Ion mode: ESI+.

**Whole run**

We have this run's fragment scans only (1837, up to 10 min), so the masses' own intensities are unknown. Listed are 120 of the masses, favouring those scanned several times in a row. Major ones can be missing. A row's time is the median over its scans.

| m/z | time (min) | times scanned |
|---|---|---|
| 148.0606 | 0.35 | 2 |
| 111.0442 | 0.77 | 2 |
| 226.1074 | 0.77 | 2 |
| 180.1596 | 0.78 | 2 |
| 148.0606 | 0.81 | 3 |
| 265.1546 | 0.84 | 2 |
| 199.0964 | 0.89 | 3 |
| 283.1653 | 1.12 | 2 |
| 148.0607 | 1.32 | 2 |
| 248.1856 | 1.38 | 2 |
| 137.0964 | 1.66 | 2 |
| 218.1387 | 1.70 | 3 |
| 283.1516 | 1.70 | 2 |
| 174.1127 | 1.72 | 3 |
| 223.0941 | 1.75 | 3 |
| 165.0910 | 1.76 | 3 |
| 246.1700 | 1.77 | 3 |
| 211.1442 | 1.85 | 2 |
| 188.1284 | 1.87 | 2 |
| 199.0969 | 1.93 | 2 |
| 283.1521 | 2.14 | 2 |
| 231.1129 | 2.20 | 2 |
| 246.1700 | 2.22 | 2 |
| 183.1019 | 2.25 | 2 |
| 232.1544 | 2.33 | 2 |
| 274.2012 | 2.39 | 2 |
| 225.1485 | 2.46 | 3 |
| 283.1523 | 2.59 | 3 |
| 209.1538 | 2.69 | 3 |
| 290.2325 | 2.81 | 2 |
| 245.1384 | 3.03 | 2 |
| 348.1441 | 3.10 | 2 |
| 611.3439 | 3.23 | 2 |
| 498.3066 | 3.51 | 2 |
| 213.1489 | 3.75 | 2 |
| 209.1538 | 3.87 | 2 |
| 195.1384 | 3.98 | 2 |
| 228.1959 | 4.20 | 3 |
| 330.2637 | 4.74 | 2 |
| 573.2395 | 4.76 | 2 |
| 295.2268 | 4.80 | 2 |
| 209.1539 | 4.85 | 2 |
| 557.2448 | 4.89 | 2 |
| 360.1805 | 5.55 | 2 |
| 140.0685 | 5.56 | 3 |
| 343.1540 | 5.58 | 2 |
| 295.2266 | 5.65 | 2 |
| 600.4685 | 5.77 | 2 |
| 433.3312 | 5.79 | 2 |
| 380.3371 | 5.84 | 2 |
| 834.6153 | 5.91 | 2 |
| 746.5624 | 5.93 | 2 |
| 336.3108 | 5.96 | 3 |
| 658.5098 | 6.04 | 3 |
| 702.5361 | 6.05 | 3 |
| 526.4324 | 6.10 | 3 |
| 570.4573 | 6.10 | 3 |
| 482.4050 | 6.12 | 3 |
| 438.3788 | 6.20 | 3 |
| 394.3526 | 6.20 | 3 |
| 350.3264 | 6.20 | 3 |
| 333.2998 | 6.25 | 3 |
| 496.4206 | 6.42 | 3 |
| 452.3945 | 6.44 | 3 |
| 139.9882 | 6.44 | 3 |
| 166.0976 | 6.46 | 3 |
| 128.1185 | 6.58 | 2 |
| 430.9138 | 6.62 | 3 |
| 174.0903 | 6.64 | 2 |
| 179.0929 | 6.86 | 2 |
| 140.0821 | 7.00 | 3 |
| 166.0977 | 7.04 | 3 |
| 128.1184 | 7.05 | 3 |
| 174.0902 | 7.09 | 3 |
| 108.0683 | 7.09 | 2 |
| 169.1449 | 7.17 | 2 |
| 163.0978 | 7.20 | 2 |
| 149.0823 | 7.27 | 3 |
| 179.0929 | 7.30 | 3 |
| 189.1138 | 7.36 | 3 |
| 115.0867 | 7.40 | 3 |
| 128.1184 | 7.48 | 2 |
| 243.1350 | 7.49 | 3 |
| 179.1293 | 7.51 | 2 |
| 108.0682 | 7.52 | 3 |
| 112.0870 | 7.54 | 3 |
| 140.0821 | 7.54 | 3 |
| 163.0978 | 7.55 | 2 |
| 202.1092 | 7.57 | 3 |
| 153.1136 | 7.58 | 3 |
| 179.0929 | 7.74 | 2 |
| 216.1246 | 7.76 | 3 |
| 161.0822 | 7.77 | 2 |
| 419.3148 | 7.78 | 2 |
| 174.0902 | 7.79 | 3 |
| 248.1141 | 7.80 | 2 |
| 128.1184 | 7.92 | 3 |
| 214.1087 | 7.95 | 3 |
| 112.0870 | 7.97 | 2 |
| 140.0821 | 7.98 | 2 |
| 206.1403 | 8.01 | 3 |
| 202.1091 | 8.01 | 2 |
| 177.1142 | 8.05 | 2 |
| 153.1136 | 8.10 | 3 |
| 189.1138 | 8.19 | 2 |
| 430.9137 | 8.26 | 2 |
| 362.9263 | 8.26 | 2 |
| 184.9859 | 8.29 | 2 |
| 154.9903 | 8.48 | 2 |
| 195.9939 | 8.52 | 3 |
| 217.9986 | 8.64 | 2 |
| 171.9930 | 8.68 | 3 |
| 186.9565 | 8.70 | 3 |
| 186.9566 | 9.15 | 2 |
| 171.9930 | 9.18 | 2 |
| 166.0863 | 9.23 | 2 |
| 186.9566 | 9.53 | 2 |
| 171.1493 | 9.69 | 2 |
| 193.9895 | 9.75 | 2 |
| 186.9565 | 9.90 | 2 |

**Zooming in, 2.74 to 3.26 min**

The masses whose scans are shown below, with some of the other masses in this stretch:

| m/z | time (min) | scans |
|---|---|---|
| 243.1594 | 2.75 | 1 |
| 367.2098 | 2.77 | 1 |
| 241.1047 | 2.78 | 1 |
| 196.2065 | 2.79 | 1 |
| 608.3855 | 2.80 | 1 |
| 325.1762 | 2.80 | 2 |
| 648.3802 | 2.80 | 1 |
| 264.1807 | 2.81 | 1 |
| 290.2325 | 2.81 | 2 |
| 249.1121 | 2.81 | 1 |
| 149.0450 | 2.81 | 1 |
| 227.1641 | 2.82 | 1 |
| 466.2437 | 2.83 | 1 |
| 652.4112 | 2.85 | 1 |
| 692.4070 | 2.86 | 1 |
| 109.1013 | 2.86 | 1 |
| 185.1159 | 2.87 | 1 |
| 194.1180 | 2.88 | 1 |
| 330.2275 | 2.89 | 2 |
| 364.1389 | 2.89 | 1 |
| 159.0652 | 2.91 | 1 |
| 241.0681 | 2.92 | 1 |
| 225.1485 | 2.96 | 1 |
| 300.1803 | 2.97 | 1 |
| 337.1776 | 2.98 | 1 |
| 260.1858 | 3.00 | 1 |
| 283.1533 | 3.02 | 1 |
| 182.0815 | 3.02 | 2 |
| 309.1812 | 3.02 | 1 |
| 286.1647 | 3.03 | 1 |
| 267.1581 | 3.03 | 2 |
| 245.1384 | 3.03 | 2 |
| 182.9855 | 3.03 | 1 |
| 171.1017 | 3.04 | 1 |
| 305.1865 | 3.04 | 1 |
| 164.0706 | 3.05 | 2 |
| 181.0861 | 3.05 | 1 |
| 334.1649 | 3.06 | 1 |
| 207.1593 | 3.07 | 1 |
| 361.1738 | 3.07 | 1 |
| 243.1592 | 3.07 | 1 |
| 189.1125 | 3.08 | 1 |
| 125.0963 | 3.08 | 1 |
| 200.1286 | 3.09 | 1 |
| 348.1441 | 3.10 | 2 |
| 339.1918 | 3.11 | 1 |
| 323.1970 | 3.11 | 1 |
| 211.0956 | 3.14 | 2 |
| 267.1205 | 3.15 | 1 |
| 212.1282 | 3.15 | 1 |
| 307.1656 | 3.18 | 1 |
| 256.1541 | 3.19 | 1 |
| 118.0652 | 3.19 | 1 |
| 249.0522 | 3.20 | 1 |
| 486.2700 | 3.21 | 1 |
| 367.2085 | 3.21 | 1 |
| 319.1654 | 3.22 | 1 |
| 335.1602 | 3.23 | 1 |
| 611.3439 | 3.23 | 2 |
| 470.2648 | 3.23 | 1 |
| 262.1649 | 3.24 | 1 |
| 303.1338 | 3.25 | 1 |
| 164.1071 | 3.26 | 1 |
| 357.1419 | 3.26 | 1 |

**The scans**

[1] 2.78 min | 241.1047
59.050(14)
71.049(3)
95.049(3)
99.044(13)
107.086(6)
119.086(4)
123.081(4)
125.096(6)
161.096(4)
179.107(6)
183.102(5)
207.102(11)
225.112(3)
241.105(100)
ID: Tentative composition C10H18NaO5+. (p = 0.63).
Peaks: 241.105 = C10H18NaO5+ (precursor) | 183.102 = C10H15O3+ | 125.096 = C8H13O+ | 123.081 = C8H11O+ | 119.086 = C9H11+ | 107.086 = C8H11+ | 99.044 = C5H7O2+ | 95.049 = C6H7O+ | 71.049 = C4H7O+ | 59.050 = C3H7O+

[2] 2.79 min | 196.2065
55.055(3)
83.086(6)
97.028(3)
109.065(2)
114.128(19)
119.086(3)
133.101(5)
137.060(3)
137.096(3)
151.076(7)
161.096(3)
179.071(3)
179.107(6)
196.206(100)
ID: [M+H]+ of C13H25N, probably N,N-Dicyclohexylmethylamine, CN(C1CCCCC1)C1CCCCC1.

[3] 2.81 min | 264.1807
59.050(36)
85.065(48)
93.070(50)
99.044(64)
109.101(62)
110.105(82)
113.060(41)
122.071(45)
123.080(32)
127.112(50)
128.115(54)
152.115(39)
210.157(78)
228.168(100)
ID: Tentative composition C12H26NO5+. A better scan would help confirm this. (p = 0.78).
Peaks: 127.112 = C8H15O+ | 123.080 = C8H11O+ | 113.060 = C6H9O2+ | 109.101 = C8H13+ | 99.044 = C5H7O2+ | 93.070 = C7H9+ | 85.065 = C5H9O+ | 59.050 = C3H7O+

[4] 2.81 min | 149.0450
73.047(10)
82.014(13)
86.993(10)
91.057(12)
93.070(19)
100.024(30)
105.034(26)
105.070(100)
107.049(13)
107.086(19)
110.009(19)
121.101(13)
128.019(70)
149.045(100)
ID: Unassigned.

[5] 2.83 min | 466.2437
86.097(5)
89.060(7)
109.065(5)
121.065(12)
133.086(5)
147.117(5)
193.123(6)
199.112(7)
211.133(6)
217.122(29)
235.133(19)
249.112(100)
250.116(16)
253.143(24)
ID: Tentative composition C24H36NO8+. (p = 0.77).
Peaks: 253.143 = C14H21O4+ | 249.112 = C14H17O4+ | 235.133 = C14H19O3+ | 217.122 = C14H17O2+ | 211.133 = C12H19O3+ | 199.112 = C14H15O+ | 193.123 = C12H17O2+ | 147.117 = C11H15+ | 133.086 = C6H13O3+ | 121.065 = C8H9O+ | 109.065 = C7H9O+ | 89.060 = C4H9O2+

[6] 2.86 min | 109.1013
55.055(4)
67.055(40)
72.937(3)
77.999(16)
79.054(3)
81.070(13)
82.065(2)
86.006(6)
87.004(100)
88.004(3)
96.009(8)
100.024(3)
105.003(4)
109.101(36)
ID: Composition C8H13+; not identified further. A better scan would help confirm this. Much of the strong signal is not assigned to this ion.

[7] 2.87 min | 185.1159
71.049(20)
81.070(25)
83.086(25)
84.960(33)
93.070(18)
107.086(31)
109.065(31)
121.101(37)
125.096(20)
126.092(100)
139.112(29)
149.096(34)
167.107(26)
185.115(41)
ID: Composition C10H17O3+; not identified further. (p = 0.91).
Peaks: 167.107 = C10H15O2+ (loss of H2O) | 149.096 = C10H13O+ (loss of 2 H2O) | 139.112 = C9H15O+ (loss of CH2O2) | 125.096 = C8H13O+ (loss of C2H4O2) | 121.101 = C9H13+ (loss of CH2O2 + H2O) | 109.065 = C7H9O+ (loss of C3H8O2) | 107.086 = C8H11+ (loss of C2H6O3) | 93.070 = C7H9+ (loss of C3H8O3) | 83.086 = C6H11+ | 81.070 = C6H9+ | 71.049 = C4H7O+

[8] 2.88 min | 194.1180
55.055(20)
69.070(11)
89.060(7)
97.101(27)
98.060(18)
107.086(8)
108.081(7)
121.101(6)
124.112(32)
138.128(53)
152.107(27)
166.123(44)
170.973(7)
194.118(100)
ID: Tentative composition C11H16NO2+. A better scan would help confirm this. (p = 0.77).
Peaks: 194.118 = C11H16NO2+ (precursor) | 166.123 = C10H16NO+ (loss of CO) | 152.107 = C9H14NO+ (loss of C2H2O) | 138.128 = C9H16N+ (loss of C2O2) | 124.112 = C8H14N+ (loss of C3H2O2) | 121.101 = C9H13+ (loss of C2H3NO2) | 108.081 = C7H10N+ (loss of C4H6O2) | 107.086 = C8H11+ (loss of C3H5NO2) | 98.060 = C5H8NO+ (loss of C6H8O) | 97.101 = C7H13+ (loss of C4H3NO2) | 69.070 = C5H9+ | 55.055 = C4H7+

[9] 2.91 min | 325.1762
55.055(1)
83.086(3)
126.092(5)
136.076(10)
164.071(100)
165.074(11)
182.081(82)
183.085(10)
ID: Tentative composition C16H25N2O5+. Another ion of the same compound would help confirm this. (p = 0.63).
Peaks: 182.081 = C9H12NO3+ | 164.071 = C9H10NO2+ | 136.076 = C8H10NO+ | 126.092 = C7H12NO+

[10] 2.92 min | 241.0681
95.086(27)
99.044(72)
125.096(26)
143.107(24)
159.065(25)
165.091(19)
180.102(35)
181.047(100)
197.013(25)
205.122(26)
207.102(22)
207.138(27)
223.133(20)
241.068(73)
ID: Tentative composition C9H14NaO6+. (p = 0.83).
Peaks: 241.068 = C9H14NaO6+ (precursor) | 181.047 = C7H10NaO4+ (loss of C2H4O2) | 159.065 = C7H11O4+ (loss of C2H3NaO2) | 99.044 = C5H7O2+ | 95.086 = C7H11+

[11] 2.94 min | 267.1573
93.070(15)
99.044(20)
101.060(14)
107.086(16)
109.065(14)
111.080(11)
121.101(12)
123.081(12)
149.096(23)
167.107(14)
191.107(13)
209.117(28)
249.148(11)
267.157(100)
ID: Tentative composition C13H24NaO4+. A better scan would help confirm this. (p = 0.59).
Peaks: 267.157 = C13H24NaO4+ (precursor) | 167.107 = C10H15O2+ | 149.096 = C10H13O+ | 123.081 = C8H11O+ | 121.101 = C9H13+ | 111.080 = C7H11O+ | 109.065 = C7H9O+ | 107.086 = C8H11+ | 101.060 = C5H9O2+ | 99.044 = C5H7O2+ | 93.070 = C7H9+

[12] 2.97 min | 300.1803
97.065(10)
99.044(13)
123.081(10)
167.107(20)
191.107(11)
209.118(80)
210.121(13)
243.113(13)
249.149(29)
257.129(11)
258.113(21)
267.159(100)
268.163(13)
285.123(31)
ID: C15H26NO5+; most likely C15H22O5 as [M+NH4]+. No structure assigned.

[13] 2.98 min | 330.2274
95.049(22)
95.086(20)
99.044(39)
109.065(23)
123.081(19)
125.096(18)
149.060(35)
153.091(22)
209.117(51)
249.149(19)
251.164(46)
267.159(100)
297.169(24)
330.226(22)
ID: C17H32NO5+; most likely C17H28O5 as [M+NH4]+. No structure assigned. (p = 0.79).
Peaks: 330.226 = C17H32NO5+ (precursor) | 267.159 = C15H23O4+ | 251.164 = C15H23O3+ | 249.149 = C15H21O3+ | 153.091 = C9H13O2+ | 149.060 = C9H9O2+ | 125.096 = C8H13O+ | 123.081 = C8H11O+ | 109.065 = C7H9O+ | 99.044 = C5H7O2+ | 95.086 = C7H11+ | 95.049 = C6H7O+

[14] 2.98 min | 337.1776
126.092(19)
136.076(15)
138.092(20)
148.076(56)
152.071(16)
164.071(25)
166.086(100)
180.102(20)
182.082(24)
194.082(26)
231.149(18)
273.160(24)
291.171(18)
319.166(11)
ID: C17H25N2O5+; most likely C17H24N2O5 as [M+H]+. No structure assigned. (p = 0.83).
Peaks: 319.166 = C17H23N2O4+ (loss of H2O) | 291.171 = C16H23N2O3+ (loss of CH2O2) | 273.160 = C16H21N2O2+ (loss of CH2O2 + H2O) | 231.149 = C14H19N2O+ | 194.082 = C10H12NO3+ | 182.082 = C9H12NO3+ | 180.102 = C10H14NO2+ | 166.086 = C9H12NO2+ | 164.071 = C9H10NO2+ | 152.071 = C8H10NO2+ | 148.076 = C9H10NO+ | 138.092 = C8H12NO+ | 136.076 = C8H10NO+ | 126.092 = C7H12NO+

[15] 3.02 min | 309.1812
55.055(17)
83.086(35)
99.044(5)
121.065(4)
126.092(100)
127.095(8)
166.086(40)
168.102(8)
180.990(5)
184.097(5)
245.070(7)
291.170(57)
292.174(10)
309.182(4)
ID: Tentative composition C16H25N2O4+. A better scan would help confirm this. (p = 0.69).
Peaks: 309.182 = C16H25N2O4+ (precursor) | 291.170 = C16H23N2O3+ (loss of H2O) | 184.097 = C9H14NO3+ | 168.102 = C9H14NO2+ | 166.086 = C9H12NO2+ | 126.092 = C7H12NO+ | 121.065 = C8H9O+ | 99.044 = C5H7O2+ | 83.086 = C6H11+ | 55.055 = C4H7+

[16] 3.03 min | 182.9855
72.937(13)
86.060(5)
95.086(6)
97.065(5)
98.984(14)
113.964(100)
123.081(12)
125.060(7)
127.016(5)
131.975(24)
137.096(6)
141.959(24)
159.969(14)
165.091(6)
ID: Probably not a sample metabolite as such: iron adduct ion, FeC5H7N2O2+. (p = 0.93)

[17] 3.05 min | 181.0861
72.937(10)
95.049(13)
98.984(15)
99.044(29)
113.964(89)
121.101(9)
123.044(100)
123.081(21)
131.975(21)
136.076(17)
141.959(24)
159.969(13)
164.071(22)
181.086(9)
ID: Composition C10H13O3+; not identified further. Much of the strong signal is not assigned to this ion.

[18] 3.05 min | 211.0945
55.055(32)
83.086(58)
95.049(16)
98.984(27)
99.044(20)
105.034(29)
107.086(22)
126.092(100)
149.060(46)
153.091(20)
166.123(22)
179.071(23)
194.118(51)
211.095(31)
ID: Tentative composition C9H16NaO4+. A better scan would help confirm this. (p = 0.72).
Peaks: 211.095 = C9H16NaO4+ (precursor) | 153.091 = C9H13O2+ | 107.086 = C8H11+ | 105.034 = C7H5O+ | 99.044 = C5H7O2+ | 95.049 = C6H7O+ | 83.086 = C6H11+ | 55.055 = C4H7+

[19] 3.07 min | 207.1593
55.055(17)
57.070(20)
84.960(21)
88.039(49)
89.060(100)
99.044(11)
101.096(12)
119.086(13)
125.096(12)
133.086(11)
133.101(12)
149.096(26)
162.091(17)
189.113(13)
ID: Likely Triethylene glycol monobutyl ether, CCCCOCCOCCOCCO or a close isomer (C10H22O4, [M+H]+). (p = 0.78). Class: Organooxygen compounds.
Chance of each structure for C10H22O4 [M+H]+: Triethylene glycol monobutyl ether, CCCCOCCOCCOCCO (0.49) | not listed (0.51)
Peaks: 133.086 = C6H13O3+ (loss of C4H10O) | 125.096 = C8H13O+ | 119.086 = C9H11+ | 101.096 = C6H13O+ | 99.044 = C5H7O2+ | 89.060 = C4H9O2+ | 57.070 = C4H9+ | 55.055 = C4H7+

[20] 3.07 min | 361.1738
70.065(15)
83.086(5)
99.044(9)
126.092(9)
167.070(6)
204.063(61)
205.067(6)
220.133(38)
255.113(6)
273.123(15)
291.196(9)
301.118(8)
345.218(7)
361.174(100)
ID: Tentative formulas, best first: C17H26N2NaO5+ 0.09. By mass alone: 126.092 C7H12NO+, 99.044 C5H7O2+, 83.086 C6H11+, 70.065 C4H8N+.

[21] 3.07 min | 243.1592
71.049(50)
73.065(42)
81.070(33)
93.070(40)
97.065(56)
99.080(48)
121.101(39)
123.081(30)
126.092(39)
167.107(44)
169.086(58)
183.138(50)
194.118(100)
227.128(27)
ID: C13H23O4+; most likely C13H22O4 as [M+H]+. No structure assigned. (p = 0.83).
Peaks: 227.128 = C12H19O4+ (loss of CH4) | 183.138 = C11H19O2+ (loss of C2H4O2) | 169.086 = C9H13O3+ (loss of C4H10O) | 167.107 = C10H15O2+ (loss of C3H8O2) | 123.081 = C8H11O+ | 121.101 = C9H13+ | 99.080 = C6H11O+ | 97.065 = C6H9O+ | 93.070 = C7H9+ | 81.070 = C6H9+ | 73.065 = C4H9O+ | 71.049 = C4H7O+

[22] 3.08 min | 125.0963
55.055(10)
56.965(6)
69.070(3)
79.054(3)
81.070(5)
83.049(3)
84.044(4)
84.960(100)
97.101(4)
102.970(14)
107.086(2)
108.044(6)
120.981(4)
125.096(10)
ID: Tentative composition C8H13O+. May be an in-source fragment. Much of the strong signal is not assigned to this ion.

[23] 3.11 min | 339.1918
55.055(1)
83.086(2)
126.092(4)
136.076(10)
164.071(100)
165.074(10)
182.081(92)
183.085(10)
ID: Tentative composition C17H27N2O5+. Another ion of the same compound would help confirm this. (p = 0.50).
Peaks: 182.081 = C9H12NO3+ | 164.071 = C9H10NO2+ | 136.076 = C8H10NO+ | 126.092 = C7H12NO+

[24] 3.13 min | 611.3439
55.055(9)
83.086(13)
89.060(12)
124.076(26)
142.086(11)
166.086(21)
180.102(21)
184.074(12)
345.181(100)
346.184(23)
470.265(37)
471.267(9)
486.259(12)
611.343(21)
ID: C33H47N4O7+; most likely C33H46N4O7 as [M+H]+. No structure assigned. (p = 0.84). Class: Tetrapyrroles and derivatives.
Chance of each structure for C33H46N4O7 [M+H]+: CCC1C(C=C2NC(Cc3[nH]c(CC4NC(=O)C(C(C)O)=C4C)c(C)c3CCC(=O)O)=C(CCC(=O)O)C2C)NC(=O)C1C (0.09) | CCC1C(CC2=NC(Cc3[nH]c(CC4NC(=O)C(CCO)=C4C)c(C)c3CCC(=O)O)C(CCC(=O)O)=C2C)NC(=O)C1C (in silico) (0.07) | CCC1=C(C)C(Cc2[nH]c(Cc3[nH]c(CC4NC(=O)C(C)C4CCO)c(C)c3CCC(=O)O)c(CCC(=O)O)c2C)NC1=O (in silico) (0.04) | not listed (0.80)
Peaks: 611.343 = C33H47N4O7+ (precursor) | 486.259 = C26H36N3O6+ | 470.265 = C26H36N3O5+ | 345.181 = C19H25N2O4+ | 180.102 = C10H14NO2+ | 166.086 = C9H12NO2+ | 142.086 = C7H12NO2+ | 124.076 = C7H10NO+ | 83.086 = C6H11+ | 55.055 = C4H7+

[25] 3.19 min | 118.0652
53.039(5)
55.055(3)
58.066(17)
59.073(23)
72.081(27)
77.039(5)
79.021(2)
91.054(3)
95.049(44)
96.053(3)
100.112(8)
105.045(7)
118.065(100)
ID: Composition C8H8N+; not identified further.

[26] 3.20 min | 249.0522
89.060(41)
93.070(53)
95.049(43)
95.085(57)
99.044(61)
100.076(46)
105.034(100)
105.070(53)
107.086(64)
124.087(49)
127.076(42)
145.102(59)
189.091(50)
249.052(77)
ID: By mass alone: 127.076 C7H11O2+, 107.086 C8H11+, 105.070 C8H9+, 100.076 C5H10NO+, 99.044 C5H7O2+, 95.085 C7H11+, 95.049 C6H7O+, 93.070 C7H9+, 89.060 C4H9O2+.

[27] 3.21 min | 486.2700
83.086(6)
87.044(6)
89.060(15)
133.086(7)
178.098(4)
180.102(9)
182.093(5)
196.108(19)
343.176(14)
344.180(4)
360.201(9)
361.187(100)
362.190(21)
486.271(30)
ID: Tentative composition C24H40NO9+. Another ion of the same compound would help confirm this. (p = 0.56).
Peaks: 486.271 = C24H40NO9+ (precursor) | 361.187 = C17H29O8+ | 360.201 = C17H30NO7+ | 343.176 = C17H27O7+ | 180.102 = C10H14NO2+ | 133.086 = C6H13O3+ | 89.060 = C4H9O2+ | 87.044 = C4H7O2+ | 83.086 = C6H11+

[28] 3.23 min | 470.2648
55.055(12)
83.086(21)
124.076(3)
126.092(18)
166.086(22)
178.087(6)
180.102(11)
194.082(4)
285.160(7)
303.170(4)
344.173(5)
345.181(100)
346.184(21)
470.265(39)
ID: Tentative composition C26H36N3O5+. May be an in-source fragment. (p = 0.85).
Peaks: 470.265 = C26H36N3O5+ (precursor) | 345.181 = C19H25N2O4+ | 285.160 = C17H21N2O2+ | 194.082 = C10H12NO3+ | 180.102 = C10H14NO2+ | 178.087 = C10H12NO2+ | 166.086 = C9H12NO2+ | 126.092 = C7H12NO+ | 83.086 = C6H11+ | 55.055 = C4H7+

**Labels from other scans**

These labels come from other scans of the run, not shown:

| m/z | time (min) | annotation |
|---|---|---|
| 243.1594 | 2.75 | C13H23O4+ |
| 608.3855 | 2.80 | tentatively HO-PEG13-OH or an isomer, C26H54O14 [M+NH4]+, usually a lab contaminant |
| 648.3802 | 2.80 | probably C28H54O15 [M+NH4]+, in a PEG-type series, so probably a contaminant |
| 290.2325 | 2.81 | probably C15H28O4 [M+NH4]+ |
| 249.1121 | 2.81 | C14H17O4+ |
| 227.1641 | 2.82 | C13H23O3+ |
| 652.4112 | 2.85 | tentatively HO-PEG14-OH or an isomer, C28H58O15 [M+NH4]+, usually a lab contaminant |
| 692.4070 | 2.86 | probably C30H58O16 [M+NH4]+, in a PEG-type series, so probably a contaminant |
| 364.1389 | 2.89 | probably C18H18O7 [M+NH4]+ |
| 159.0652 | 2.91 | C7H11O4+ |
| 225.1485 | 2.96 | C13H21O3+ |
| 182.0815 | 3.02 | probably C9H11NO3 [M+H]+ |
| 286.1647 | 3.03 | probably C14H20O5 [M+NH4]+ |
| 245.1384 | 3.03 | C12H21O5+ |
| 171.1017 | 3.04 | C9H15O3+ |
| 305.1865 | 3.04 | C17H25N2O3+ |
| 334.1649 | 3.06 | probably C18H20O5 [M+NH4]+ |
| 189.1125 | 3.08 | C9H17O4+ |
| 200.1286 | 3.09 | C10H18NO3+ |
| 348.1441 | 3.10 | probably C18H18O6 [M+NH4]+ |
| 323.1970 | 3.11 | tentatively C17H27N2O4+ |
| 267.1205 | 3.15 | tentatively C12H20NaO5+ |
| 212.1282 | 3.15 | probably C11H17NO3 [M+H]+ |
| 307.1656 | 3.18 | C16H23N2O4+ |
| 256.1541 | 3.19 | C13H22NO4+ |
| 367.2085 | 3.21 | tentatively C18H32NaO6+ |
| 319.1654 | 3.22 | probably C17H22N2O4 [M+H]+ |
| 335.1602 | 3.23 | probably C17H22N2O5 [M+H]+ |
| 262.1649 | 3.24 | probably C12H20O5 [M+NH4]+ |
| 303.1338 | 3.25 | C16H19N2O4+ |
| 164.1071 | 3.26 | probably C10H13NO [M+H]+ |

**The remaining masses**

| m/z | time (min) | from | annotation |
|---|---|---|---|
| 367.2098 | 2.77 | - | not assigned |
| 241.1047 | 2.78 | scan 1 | tentatively C10H18NaO5+ |
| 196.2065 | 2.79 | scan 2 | likely N,N-Dicyclohexylmethylamine, C13H25N [M+H]+, usually a lab contaminant |
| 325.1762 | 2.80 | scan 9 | tentatively C16H25N2O5+ |
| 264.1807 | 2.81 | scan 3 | tentatively C12H26NO5+ |
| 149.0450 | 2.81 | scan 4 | not assigned |
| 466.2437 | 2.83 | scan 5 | tentatively C24H36NO8+ |
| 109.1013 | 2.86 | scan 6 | probably C8H13+ (the spectrum may be mixed) |
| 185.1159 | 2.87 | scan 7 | C10H17O3+ |
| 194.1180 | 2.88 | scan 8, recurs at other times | tentatively C11H16NO2+ (perhaps background, or a peak's tail) |
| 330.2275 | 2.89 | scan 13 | probably C17H28O5 [M+NH4]+ |
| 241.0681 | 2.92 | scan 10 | tentatively C9H14NaO6+ |
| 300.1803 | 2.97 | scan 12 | probably C15H22O5 [M+NH4]+ |
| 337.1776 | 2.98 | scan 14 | probably C17H24N2O5 [M+H]+ |
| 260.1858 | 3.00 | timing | probably [M+NH4]+ of the molecule that gives 243.1592 (C13H22O4) |
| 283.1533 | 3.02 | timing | probably [M+H]+ of the molecule that gives 300.1803 (C15H22O5) |
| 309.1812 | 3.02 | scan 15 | tentatively C16H25N2O4+ |
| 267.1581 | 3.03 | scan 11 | tentatively C13H24NaO4+ |
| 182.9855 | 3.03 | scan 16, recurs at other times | probably an iron adduct ion (perhaps background, or a peak's tail) |
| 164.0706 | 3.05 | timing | probably [M+H-H2O]+ of the molecule that gives 182.0815 (C9H11NO3) |
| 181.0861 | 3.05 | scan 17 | probably C10H13O3+ (the spectrum may be mixed) |
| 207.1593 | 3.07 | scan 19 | likely Triethylene glycol monobutyl ether or an isomer, C10H22O4 [M+H]+, usually a lab contaminant |
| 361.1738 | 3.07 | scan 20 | not assigned |
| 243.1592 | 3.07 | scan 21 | probably C13H22O4 [M+H]+ |
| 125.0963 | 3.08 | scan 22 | tentatively C8H13O+ (the spectrum may be mixed) |
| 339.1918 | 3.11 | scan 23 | tentatively C17H27N2O5+ |
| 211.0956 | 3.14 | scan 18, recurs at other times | tentatively C9H16NaO4+ (perhaps background, or a peak's tail) |
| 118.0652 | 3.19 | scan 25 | probably C8H8N+ |
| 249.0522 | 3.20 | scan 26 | not assigned |
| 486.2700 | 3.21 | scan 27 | tentatively C24H40NO9+ |
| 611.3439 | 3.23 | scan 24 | probably C33H46N4O7 [M+H]+ |
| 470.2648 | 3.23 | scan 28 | tentatively C26H36N3O5+ |
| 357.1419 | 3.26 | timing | probably [M+Na]+ of the molecule that gives 335.1602 (C17H22N2O5) |

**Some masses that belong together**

- At 2.97 min, 2 masses probably come from one molecule, C15H22O5: 300.1803 [M+NH4]+ and 283.1533 [M+H]+.
- At 3.02 min, 2 masses probably come from one molecule, C9H11NO3: 182.0815 [M+H]+ and 164.0706 [M+H-H2O]+.
- At 3.07 min, 2 masses probably come from one molecule, C13H22O4: 243.1592 [M+H]+ and 260.1858 [M+NH4]+.
- At 3.23 min, 2 masses probably come from one molecule, C17H22N2O5: 335.1602 [M+H]+ and 357.1419 [M+Na]+.